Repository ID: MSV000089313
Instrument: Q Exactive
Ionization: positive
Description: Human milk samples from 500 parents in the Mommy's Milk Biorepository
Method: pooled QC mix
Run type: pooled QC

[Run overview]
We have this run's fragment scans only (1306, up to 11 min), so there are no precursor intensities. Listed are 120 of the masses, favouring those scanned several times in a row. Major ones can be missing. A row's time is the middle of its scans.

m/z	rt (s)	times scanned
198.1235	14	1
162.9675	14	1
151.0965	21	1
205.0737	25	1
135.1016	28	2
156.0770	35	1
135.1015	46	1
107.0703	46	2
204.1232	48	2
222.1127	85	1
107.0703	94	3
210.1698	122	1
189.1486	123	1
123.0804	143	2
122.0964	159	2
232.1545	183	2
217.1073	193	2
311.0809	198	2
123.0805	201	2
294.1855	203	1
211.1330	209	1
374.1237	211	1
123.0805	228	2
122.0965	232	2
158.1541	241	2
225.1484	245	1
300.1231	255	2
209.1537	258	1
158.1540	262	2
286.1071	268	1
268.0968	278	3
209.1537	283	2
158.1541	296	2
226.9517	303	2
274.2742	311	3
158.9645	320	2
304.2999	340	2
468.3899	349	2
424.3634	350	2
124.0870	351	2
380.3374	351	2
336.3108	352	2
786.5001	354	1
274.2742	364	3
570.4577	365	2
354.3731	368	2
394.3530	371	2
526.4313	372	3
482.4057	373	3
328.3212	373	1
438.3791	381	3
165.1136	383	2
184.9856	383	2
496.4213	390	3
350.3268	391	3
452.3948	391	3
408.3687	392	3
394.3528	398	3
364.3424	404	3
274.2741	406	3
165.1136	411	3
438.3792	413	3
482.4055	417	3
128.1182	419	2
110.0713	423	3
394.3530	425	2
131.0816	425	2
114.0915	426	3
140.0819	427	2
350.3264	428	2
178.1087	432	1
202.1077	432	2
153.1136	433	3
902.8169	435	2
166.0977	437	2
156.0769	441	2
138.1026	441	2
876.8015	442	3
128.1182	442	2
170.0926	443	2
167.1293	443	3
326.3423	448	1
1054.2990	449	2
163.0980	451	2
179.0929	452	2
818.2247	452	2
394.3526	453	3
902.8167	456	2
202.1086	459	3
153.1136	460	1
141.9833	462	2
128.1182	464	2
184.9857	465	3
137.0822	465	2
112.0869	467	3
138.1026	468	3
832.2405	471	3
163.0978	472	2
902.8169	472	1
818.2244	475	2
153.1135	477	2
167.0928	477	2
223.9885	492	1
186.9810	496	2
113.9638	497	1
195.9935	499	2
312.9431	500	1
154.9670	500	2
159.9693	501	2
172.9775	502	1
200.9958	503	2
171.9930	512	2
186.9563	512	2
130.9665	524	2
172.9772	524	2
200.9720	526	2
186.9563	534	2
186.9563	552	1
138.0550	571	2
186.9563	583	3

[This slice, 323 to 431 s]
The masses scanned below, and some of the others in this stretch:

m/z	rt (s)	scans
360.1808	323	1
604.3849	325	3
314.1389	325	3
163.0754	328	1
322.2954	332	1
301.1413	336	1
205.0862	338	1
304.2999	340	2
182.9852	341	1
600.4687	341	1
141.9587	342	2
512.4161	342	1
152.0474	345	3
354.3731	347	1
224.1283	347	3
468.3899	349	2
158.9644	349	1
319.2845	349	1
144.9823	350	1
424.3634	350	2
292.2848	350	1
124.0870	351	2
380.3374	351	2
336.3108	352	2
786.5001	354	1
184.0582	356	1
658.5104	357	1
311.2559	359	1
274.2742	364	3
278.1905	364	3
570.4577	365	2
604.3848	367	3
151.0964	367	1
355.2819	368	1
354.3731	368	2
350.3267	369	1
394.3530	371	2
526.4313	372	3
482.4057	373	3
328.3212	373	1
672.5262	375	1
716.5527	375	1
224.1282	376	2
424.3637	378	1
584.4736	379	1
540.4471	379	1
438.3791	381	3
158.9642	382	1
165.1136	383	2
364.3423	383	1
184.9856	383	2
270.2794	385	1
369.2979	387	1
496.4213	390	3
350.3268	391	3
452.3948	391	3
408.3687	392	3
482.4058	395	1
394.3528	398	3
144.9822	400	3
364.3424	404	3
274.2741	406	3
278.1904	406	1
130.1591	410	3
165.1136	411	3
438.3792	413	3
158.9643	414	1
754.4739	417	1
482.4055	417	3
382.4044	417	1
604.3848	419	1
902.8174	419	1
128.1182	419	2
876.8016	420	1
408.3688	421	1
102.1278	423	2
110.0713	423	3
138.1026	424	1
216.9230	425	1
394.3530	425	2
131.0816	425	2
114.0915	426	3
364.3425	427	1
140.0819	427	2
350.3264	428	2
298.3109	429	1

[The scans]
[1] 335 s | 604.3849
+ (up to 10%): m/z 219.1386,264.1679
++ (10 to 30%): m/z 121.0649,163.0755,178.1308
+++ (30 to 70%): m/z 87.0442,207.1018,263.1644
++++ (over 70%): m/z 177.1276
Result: Likely Cc1cc(CCC(=O)OCCOCCOCCOC(=O)CCc2cc(C)c(O)c(C(C)(C)C)c2)cc(C(C)(C)C)c1O (C34H50O8, [M+NH4]+). Class: Benzene and substituted derivatives.
Peak assignments: m/z 87.0442 C4H7O2+; m/z 121.0649 C8H9O+; m/z 163.0755 C10H11O2+; m/z 177.1276 C12H17O+ (piece *Cc1cc(C)c(O)c(C(C)(C)C)c1); m/z 207.1018 C12H15O3+; m/z 219.1386 C14H19O2+ (piece *C(=O)CCc1cc(C)c(O)c(C(C)(C)C)c1); m/z 263.1644 C16H23O3+ (piece *CCOC(=O)CCc1cc(C)c(O)c(C(C)(C)C)c1)
Possible structures for C34H50O8 [M+NH4]+ (probability): Cc1cc(CCC(=O)OCCOCCOCCOC(=O)CCc2cc(C)c(O)c(C(C)(C)C)c2)cc(C(C)(C)C)c1O, p=0.85; not listed, p=0.15

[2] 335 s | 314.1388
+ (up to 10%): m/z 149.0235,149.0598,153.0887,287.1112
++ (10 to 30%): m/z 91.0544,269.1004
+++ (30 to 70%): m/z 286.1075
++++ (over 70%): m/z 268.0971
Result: Likely Coumarin 314, CCOC(=O)c1cc2cc3c4c(c2oc1=O)CCCN4CCC3 (C18H19NO4, [M+H]+). Class: Coumarins and derivatives.
Peak assignments: m/z 91.0544 C7H7+ benzyl/tropylium; m/z 149.0235 C8H5O3+ loss of C10H15NO; m/z 149.0598 C9H9O2+ loss of C9H11NO2; m/z 268.0971 C16H14NO3+ loss of C2H6O; m/z 286.1075 C16H16NO4+ loss of C2H4
Possible structures for C18H19NO4 [M+H]+ (probability): Coumarin 314, CCOC(=O)c1cc2cc3c4c(c2oc1=O)CCCN4CCC3, p=0.87; not listed, p=0.13

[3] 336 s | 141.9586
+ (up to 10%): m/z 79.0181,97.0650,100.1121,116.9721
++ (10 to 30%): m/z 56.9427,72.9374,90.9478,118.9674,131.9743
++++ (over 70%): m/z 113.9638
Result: Likely inorganic or metal-containing ion.

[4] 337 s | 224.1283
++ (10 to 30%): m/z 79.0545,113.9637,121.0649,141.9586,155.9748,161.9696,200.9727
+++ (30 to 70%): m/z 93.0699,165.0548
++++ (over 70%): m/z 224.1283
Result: Ion formula C12H18NO3+; adduct and structure open.

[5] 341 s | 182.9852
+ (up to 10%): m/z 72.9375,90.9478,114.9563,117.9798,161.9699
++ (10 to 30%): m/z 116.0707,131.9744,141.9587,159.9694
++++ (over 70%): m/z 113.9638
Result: Likely inorganic or metal-containing ion.

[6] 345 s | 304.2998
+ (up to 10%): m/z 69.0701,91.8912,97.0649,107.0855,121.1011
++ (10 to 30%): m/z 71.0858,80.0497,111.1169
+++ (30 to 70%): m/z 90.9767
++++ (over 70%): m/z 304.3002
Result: Ion formula probably C21H38N+.

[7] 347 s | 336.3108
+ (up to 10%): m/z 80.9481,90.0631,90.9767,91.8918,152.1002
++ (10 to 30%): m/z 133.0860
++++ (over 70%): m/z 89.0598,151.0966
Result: Likely Triethylene Glycol Monododecyl Ether, CCCCCCCCCCCCOCCOCCOCCO or a close isomer (C18H38O4, [M+NH4]+). Class: Organooxygen compounds.
Peak assignments: m/z 151.0966 C6H15O4+ loss of C12H27N

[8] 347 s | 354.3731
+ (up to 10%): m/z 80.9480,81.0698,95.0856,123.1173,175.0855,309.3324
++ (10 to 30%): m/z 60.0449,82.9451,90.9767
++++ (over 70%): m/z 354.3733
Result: Ion formula C23H48NO+; adduct and structure open. This scan alone may not settle the call.

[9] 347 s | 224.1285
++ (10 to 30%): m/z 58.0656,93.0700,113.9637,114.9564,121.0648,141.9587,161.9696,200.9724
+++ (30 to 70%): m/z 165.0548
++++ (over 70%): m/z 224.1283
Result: Ion formula C12H18NO3+; adduct and structure open.

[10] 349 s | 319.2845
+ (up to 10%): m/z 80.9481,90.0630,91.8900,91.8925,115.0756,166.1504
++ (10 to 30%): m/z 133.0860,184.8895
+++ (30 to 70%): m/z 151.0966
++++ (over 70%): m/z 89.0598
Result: Elutes with scan 7, and the two masses fit one molecule, C18H38O4, as [M+NH4]+ there and [M+H]+ here. Likely Triethylene Glycol Monododecyl Ether, CCCCCCCCCCCCOCCOCCOCCO or a close isomer (C18H38O4, [M+H]+). Class: Organooxygen compounds.
Peak assignments: m/z 115.0756 C6H11O2+; m/z 151.0966 C6H15O4+ loss of C12H24

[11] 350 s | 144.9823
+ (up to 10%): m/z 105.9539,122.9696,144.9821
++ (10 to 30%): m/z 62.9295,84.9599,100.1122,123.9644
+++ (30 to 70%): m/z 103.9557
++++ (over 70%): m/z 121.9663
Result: Likely inorganic or metal-containing ion.

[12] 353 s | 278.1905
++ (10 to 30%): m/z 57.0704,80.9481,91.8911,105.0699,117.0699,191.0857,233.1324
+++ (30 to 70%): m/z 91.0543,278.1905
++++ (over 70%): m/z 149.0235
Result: Ion formula C20H24N+; adduct and structure open.

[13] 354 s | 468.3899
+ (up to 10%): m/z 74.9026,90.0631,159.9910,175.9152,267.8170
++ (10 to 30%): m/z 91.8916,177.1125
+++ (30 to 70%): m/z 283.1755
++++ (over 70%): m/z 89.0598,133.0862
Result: Likely formula C24H50O7 ([M+NH4]+, ion C24H54NO7+). Class: Organooxygen compounds.
Peak assignments: m/z 283.1755 C12H27O7+ loss of C12H27N
Possible structures for C24H50O7 [M+NH4]+ (probability): Hexaethylene glycol monododecyl ether, CCCCCCCCCCCCOCCOCCOCCOCCOCCOCCO, p=0.15; CCCCCCCCCCC(C)OCCOCCOCCOCCOCCOCCO (in silico), p=0.05; CCCCCCCC(CCCC)OCCOCCOCCOCCOCCOCCO, p=0.04; not listed, p=0.76

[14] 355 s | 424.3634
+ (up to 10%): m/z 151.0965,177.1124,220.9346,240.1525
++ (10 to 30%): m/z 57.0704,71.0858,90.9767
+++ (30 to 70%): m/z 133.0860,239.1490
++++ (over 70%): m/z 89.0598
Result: Likely Laureth-5, CCCCCCCCCCCCOCCOCCOCCOCCOCCO or a close isomer (C22H46O6, [M+NH4]+). Class: Organooxygen compounds.
Peak assignments: m/z 57.0704 C4H9+; m/z 71.0858 C5H11+; m/z 151.0965 C6H15O4+; m/z 239.1490 C10H23O6+ loss of C12H27N
Possible structures for C22H46O6 [M+NH4]+ (probability): Laureth-5, CCCCCCCCCCCCOCCOCCOCCOCCOCCO, p=0.48; CCCCCCCCCCC(C)OCCOCCOCCOCCOCCO, p=0.17; CCCCCCCCCC(CC)OCCOCCOCCOCCOCCO, p=0.09; CCCCCCCC(CCCC)OCCOCCOCCOCCOCCO, p=0.04; not listed, p=0.22

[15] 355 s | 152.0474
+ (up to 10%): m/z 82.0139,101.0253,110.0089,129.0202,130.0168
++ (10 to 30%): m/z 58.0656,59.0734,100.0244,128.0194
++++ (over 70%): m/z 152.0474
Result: Ion formula C6H11KNO+; adduct and structure open. This ion alone may not settle the call.

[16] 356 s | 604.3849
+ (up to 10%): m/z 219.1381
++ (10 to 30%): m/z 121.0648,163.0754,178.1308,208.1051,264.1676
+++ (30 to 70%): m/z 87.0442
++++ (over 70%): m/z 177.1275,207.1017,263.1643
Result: Likely Cc1cc(CCC(=O)OCCOCCOCCOC(=O)CCc2cc(C)c(O)c(C(C)(C)C)c2)cc(C(C)(C)C)c1O (C34H50O8, [M+NH4]+). Class: Benzene and substituted derivatives.
Peak assignments: m/z 87.0442 C4H7O2+; m/z 121.0648 C8H9O+; m/z 163.0754 C10H11O2+; m/z 177.1275 C12H17O+ (piece *Cc1cc(C)c(O)c(C(C)(C)C)c1); m/z 207.1017 C12H15O3+; m/z 219.1381 C14H19O2+ (piece *C(=O)CCc1cc(C)c(O)c(C(C)(C)C)c1); m/z 263.1643 C16H23O3+ (piece *CCOC(=O)CCc1cc(C)c(O)c(C(C)(C)C)c1)
Possible structures for C34H50O8 [M+NH4]+ (probability): Cc1cc(CCC(=O)OCCOCCOCCOC(=O)CCc2cc(C)c(O)c(C(C)(C)C)c2)cc(C(C)(C)C)c1O, p=0.85; not listed, p=0.15

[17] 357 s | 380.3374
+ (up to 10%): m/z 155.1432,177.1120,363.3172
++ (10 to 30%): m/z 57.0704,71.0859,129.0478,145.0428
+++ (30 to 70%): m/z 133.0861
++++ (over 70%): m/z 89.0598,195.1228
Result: Likely 3,6,9,12-Tetraoxatetracosan-1-ol, CCCCCCCCCCCCOCCOCCOCCOCCO or a close isomer (C20H42O5, [M+NH4]+). Class: Organooxygen compounds. This scan alone may not settle the call.
Peak assignments: m/z 57.0704 C4H9+; m/z 71.0859 C5H11+; m/z 155.1432 C10H19O+; m/z 195.1228 C8H19O5+ loss of C12H27N

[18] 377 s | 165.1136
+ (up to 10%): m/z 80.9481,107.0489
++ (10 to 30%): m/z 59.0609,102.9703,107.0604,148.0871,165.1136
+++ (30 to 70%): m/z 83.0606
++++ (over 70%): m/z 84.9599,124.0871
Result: Ion formula C8H13N4+; adduct and structure open. This scan alone may not settle the call.
Peak assignments: m/z 59.0609 C2H7N2+ loss of C6H6N2; m/z 83.0606 C4H7N2+ loss of C4H6N2; m/z 107.0604 C6H7N2+ loss of C2H6N2; m/z 124.0871 C6H10N3+ loss of C2H3N; m/z 148.0871 C8H10N3+ loss of NH3; m/z 165.1136 C8H13N4+ (precursor)

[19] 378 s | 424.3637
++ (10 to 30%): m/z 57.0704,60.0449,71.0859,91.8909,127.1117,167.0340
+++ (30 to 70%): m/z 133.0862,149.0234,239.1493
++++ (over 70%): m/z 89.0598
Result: Likely Laureth-5, CCCCCCCCCCCCOCCOCCOCCOCCOCCO or a close isomer (C22H46O6, [M+NH4]+). Class: Organooxygen compounds.
Peak assignments: m/z 57.0704 C4H9+; m/z 71.0859 C5H11+; m/z 127.1117 C8H15O+; m/z 239.1493 C10H23O6+ loss of C12H27N
Possible structures for C22H46O6 [M+NH4]+ (probability): Laureth-5, CCCCCCCCCCCCOCCOCCOCCOCCOCCO, p=0.23; CCCCCCCCCCC(C)OCCOCCOCCOCCOCCO, p=0.16; CCCCCCCCCC(CC)OCCOCCOCCOCCOCCO, p=0.05; CCCCCCCC(CCCC)OCCOCCOCCOCCOCCO, p=0.04; not listed, p=0.52

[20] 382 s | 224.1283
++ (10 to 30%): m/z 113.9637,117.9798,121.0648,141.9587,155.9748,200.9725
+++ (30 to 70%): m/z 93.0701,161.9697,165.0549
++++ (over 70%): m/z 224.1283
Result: Ion formula C12H18NO3+; adduct and structure open.

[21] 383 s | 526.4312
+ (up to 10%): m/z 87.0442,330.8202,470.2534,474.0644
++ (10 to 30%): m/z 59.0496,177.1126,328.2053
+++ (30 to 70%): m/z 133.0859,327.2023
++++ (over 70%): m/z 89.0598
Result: Likely formula C27H56O8 ([M+NH4]+, ion C27H60NO8+). Class: Organooxygen compounds.
Peak assignments: m/z 59.0496 C3H7O+; m/z 87.0442 C4H7O2+; m/z 327.2023 C14H31O8+ loss of C13H29N
Possible structures for C27H56O8 [M+NH4]+ (probability): CCCCCCCCCCCCCOCCOCCOCCOCCOCCOCCOCCO, p=0.18; CCCCCCCCCCCC(C)OCCOCCOCCOCCOCCOCCOCCO (in silico), p=0.06; not listed, p=0.76

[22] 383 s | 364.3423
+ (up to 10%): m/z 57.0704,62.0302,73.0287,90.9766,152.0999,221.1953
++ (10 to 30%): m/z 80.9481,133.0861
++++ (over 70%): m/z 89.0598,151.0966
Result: Tentatively 2-[2-(2-tetradecoxyethoxy)ethoxy]ethanol, CCCCCCCCCCCCCCOCCOCCOCCO or a related isomer (C20H42O4, [M+NH4]+). Class: Organooxygen compounds.
Peak assignments: m/z 57.0704 C4H9+; m/z 73.0287 C3H5O2+; m/z 151.0966 C6H15O4+

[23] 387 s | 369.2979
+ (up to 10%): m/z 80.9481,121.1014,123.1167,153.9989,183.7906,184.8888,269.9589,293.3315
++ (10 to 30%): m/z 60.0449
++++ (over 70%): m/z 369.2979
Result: Appears at about the same time as scan 22, and the two masses fit one molecule, C20H42O4, as [M+NH4]+ there and [M+Na]+ here. The ion is then C20H42NaO4+.

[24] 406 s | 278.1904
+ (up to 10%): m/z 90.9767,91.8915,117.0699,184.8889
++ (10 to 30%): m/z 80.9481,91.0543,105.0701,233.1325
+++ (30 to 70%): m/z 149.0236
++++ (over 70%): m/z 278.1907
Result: Ion formula C20H24N+; adduct and structure open.

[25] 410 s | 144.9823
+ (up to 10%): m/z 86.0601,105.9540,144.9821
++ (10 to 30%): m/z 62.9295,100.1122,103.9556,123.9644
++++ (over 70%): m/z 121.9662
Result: Likely inorganic or metal-containing ion.

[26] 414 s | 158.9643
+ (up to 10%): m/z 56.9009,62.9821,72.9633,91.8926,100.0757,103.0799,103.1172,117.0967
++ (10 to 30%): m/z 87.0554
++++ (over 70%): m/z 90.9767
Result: Likely salt cluster ion.

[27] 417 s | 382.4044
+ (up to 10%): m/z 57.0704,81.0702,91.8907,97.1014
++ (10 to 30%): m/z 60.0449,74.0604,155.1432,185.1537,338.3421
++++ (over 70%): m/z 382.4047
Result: Likely formula C25H51NO ([M+H]+, ion C25H52NO+).
Peak assignments: m/z 57.0704 C4H9+; m/z 60.0449 C2H6NO+; m/z 74.0604 C3H8NO+; m/z 81.0702 C6H9+; m/z 97.1014 C7H13+; m/z 155.1432 C10H19O+; m/z 338.3421 C22H44NO+ loss of C3H8; m/z 382.4047 C25H52NO+ (precursor)

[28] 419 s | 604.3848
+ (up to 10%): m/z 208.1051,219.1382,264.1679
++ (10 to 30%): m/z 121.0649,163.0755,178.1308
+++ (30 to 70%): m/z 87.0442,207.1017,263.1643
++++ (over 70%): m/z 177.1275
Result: Likely Cc1cc(CCC(=O)OCCOCCOCCOC(=O)CCc2cc(C)c(O)c(C(C)(C)C)c2)cc(C(C)(C)C)c1O (C34H50O8, [M+NH4]+). Class: Benzene and substituted derivatives.
Peak assignments: m/z 87.0442 C4H7O2+; m/z 121.0649 C8H9O+; m/z 163.0755 C10H11O2+; m/z 177.1275 C12H17O+ (piece *Cc1cc(C)c(O)c(C(C)(C)C)c1); m/z 207.1017 C12H15O3+; m/z 219.1382 C14H19O2+ (piece *C(=O)CCc1cc(C)c(O)c(C(C)(C)C)c1); m/z 263.1643 C16H23O3+ (piece *CCOC(=O)CCc1cc(C)c(O)c(C(C)(C)C)c1)
Possible structures for C34H50O8 [M+NH4]+ (probability): Cc1cc(CCC(=O)OCCOCCOCCOC(=O)CCc2cc(C)c(O)c(C(C)(C)C)c2)cc(C(C)(C)C)c1O, p=0.85; not listed, p=0.15

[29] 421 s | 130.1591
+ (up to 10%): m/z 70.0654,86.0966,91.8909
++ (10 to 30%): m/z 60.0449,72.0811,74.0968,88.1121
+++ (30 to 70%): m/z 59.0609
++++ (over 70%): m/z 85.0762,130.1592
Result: Ion formula C8H20N+; adduct and structure open.

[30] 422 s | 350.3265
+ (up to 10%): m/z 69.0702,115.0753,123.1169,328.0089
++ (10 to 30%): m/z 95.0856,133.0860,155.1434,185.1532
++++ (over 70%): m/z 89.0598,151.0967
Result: Likely formula C19H40O4 ([M+NH4]+, ion C19H44NO4+).
Peak assignments: m/z 69.0702 C5H9+; m/z 95.0856 C7H11+; m/z 115.0753 C6H11O2+; m/z 123.1169 C9H15+; m/z 151.0967 C6H15O4+ loss of C13H29N; m/z 155.1434 C10H19O+; m/z 185.1532 C11H21O2+
Possible structures for C19H40O4 [M+NH4]+ (probability): 2-[2-(2-tridecoxyethoxy)ethoxy]ethanol, CCCCCCCCCCCCCOCCOCCOCCO, p=0.43; 2-[2-[2-(11-methyldodecoxy)ethoxy]ethoxy]ethanol, CC(C)CCCCCCCCCCOCCOCCOCCO, p=0.05; not listed, p=0.52

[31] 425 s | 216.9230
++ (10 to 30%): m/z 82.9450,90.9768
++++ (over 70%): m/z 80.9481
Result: Reads as salt cluster ion (C2O2ClF3Na3+).

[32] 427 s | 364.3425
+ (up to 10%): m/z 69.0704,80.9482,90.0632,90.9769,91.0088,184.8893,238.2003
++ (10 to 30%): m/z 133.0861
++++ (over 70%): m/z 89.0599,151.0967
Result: Likely formula C20H42O4 ([M+NH4]+, ion C20H46NO4+).
Peak assignments: m/z 69.0704 C5H9+; m/z 151.0967 C6H15O4+
Possible structures for C20H42O4 [M+NH4]+ (probability): 2-[2-(2-tetradecoxyethoxy)ethoxy]ethanol, CCCCCCCCCCCCCCOCCOCCOCCO, p=0.51; 2-[2-(2-tetradecan-2-yloxyethoxy)ethoxy]ethanol, CCCCCCCCCCCCC(C)OCCOCCOCCO, p=0.05; not listed, p=0.44

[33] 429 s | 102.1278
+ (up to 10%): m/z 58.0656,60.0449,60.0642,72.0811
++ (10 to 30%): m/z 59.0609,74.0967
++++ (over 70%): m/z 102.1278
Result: Ion formula C6H16N+; adduct and structure open. Possibly formed in the source.

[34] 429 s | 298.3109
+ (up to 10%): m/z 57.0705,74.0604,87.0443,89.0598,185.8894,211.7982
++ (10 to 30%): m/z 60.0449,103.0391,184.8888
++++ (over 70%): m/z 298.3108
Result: Ion formula C19H40NO+; adduct and structure open. This scan alone may not settle the call.

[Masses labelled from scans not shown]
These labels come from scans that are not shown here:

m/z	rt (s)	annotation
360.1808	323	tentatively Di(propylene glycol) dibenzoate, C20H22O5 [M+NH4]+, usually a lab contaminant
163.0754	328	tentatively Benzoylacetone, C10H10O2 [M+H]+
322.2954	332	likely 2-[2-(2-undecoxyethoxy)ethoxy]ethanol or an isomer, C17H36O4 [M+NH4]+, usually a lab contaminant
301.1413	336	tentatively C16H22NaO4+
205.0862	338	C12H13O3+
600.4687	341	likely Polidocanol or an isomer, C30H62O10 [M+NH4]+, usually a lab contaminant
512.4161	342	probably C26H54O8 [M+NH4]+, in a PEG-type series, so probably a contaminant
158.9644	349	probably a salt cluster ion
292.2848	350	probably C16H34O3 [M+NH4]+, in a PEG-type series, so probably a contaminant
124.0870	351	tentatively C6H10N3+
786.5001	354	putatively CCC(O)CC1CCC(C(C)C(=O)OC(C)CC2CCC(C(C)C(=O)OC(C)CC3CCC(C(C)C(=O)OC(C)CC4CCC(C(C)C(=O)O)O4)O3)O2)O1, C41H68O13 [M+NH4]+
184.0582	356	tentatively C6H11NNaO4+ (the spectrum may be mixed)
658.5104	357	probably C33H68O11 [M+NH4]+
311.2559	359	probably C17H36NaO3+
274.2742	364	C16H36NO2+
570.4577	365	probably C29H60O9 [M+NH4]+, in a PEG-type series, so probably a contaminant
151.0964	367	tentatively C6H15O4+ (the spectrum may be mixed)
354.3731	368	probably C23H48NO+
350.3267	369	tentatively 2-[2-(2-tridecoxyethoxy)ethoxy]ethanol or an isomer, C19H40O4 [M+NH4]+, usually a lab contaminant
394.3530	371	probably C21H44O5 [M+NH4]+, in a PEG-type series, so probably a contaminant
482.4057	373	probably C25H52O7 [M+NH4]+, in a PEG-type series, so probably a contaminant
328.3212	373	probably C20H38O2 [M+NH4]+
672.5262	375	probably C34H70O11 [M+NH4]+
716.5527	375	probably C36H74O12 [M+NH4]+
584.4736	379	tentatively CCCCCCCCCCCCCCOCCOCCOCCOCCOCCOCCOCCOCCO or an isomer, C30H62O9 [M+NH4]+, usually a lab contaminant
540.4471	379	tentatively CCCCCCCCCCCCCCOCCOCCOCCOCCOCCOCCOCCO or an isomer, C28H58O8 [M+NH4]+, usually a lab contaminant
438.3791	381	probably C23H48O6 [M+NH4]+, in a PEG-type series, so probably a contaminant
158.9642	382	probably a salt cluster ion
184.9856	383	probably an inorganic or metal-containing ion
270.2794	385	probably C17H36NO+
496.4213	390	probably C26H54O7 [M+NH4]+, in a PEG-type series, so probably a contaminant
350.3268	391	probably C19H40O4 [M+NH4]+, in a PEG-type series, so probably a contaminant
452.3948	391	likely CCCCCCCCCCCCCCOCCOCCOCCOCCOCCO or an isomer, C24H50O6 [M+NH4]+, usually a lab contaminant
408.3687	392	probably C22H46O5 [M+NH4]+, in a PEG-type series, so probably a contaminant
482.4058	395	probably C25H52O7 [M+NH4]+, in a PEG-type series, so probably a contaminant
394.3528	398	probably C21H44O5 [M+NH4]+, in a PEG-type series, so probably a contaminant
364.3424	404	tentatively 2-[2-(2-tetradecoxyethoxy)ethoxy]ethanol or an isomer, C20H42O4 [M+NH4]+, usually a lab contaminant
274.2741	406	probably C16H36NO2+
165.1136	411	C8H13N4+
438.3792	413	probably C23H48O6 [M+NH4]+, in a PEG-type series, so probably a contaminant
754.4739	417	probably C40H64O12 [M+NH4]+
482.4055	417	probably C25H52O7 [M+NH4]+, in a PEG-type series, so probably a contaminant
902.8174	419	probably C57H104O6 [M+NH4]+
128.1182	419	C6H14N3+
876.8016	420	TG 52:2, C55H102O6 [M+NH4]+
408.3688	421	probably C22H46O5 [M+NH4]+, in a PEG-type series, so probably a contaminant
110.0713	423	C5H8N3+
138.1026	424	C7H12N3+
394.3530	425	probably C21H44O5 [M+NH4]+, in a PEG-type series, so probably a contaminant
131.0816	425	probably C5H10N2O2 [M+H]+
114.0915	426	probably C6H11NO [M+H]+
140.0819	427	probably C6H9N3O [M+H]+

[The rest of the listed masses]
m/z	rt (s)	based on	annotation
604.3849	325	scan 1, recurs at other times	likely Cc1cc(CCC(=O)OCCOCCOCCOC(=O)CCc2cc(C)c(O)c(C(C)(C)C)c2)cc(C(C)(C)C)c1O, C34H50O8 [M+NH4]+, usually a lab contaminant (perhaps background, or a peak's tail)
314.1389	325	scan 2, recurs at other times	likely Coumarin 314, C18H19NO4 [M+H]+, usually a lab contaminant (perhaps background, or a peak's tail)
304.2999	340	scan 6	tentatively C21H38N+
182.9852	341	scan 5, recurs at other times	probably an inorganic or metal-containing ion (perhaps background, or a peak's tail)
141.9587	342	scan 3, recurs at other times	probably an inorganic or metal-containing ion (perhaps background, or a peak's tail)
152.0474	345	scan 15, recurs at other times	probably C6H11KNO+ (perhaps background, or a peak's tail)
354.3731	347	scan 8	probably C23H48NO+
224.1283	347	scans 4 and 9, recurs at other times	probably C12H18NO3+ (perhaps background, or a peak's tail)
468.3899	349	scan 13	probably C24H50O7 [M+NH4]+, in a PEG-type series, so probably a contaminant
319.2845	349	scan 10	likely Triethylene Glycol Monododecyl Ether or an isomer, C18H38O4 [M+H]+, usually a lab contaminant
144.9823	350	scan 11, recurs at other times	probably an inorganic or metal-containing ion (perhaps background, or a peak's tail)
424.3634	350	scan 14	likely Laureth-5 or an isomer, C22H46O6 [M+NH4]+, usually a lab contaminant
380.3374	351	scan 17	likely 3,6,9,12-Tetraoxatetracosan-1-ol or an isomer, C20H42O5 [M+NH4]+, usually a lab contaminant
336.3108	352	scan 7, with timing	probably [M+NH4]+ of the molecule that gives 319.2845 (likely Triethylene Glycol Monododecyl Ether or an isomer), usually a lab contaminant
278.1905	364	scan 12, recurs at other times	probably C20H24N+ (perhaps background, or a peak's tail)
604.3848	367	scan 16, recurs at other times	likely Cc1cc(CCC(=O)OCCOCCOCCOC(=O)CCc2cc(C)c(O)c(C(C)(C)C)c2)cc(C(C)(C)C)c1O, C34H50O8 [M+NH4]+, usually a lab contaminant (perhaps background, or a peak's tail)
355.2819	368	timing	probably [M+Na]+ of the molecule that gives 350.3267 (tentatively 2-[2-(2-tridecoxyethoxy)ethoxy]ethanol or an isomer), usually a lab contaminant
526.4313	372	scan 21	probably C27H56O8 [M+NH4]+, in a PEG-type series, so probably a contaminant
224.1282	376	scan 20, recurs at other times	probably C12H18NO3+ (perhaps background, or a peak's tail)
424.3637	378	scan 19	likely Laureth-5 or an isomer, C22H46O6 [M+NH4]+, usually a lab contaminant
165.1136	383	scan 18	probably C8H13N4+
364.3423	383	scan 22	tentatively 2-[2-(2-tetradecoxyethoxy)ethoxy]ethanol or an isomer, C20H42O4 [M+NH4]+, usually a lab contaminant
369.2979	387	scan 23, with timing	probably [M+Na]+ of the molecule that gives 364.3423 (tentatively 2-[2-(2-tetradecoxyethoxy)ethoxy]ethanol or an isomer), usually a lab contaminant
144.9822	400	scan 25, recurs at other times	probably an inorganic or metal-containing ion (perhaps background, or a peak's tail)
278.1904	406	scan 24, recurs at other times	probably C20H24N+ (perhaps background, or a peak's tail)
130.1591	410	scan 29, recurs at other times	probably C8H20N+ (perhaps background, or a peak's tail)
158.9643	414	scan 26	probably a salt cluster ion
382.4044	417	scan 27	probably C25H51NO [M+H]+
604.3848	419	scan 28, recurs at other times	likely Cc1cc(CCC(=O)OCCOCCOCCOC(=O)CCc2cc(C)c(O)c(C(C)(C)C)c2)cc(C(C)(C)C)c1O, C34H50O8 [M+NH4]+, usually a lab contaminant (perhaps background, or a peak's tail)
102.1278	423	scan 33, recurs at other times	probably C6H16N+ (perhaps background, or a peak's tail)
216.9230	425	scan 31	probably a salt cluster ion
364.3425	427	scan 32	probably C20H42O4 [M+NH4]+, in a PEG-type series, so probably a contaminant
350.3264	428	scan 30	probably C19H40O4 [M+NH4]+, in a PEG-type series, so probably a contaminant
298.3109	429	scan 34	probably C19H40NO+

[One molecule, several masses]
- At 349 s, 2 masses probably come from one molecule, likely Triethylene Glycol Monododecyl Ether or an isomer (C18H38O4), usually a lab contaminant: 319.2845 [M+H]+ and 336.3108 [M+NH4]+.
- At 369 s, 2 masses probably come from one molecule, tentatively 2-[2-(2-tridecoxyethoxy)ethoxy]ethanol or an isomer (C19H40O4), usually a lab contaminant: 350.3267 [M+NH4]+ and 355.2819 [M+Na]+.
- At 383 s, 2 masses probably come from one molecule, tentatively 2-[2-(2-tetradecoxyethoxy)ethoxy]ethanol or an isomer (C20H42O4), usually a lab contaminant: 364.3423 [M+NH4]+ and 369.2979 [M+Na]+.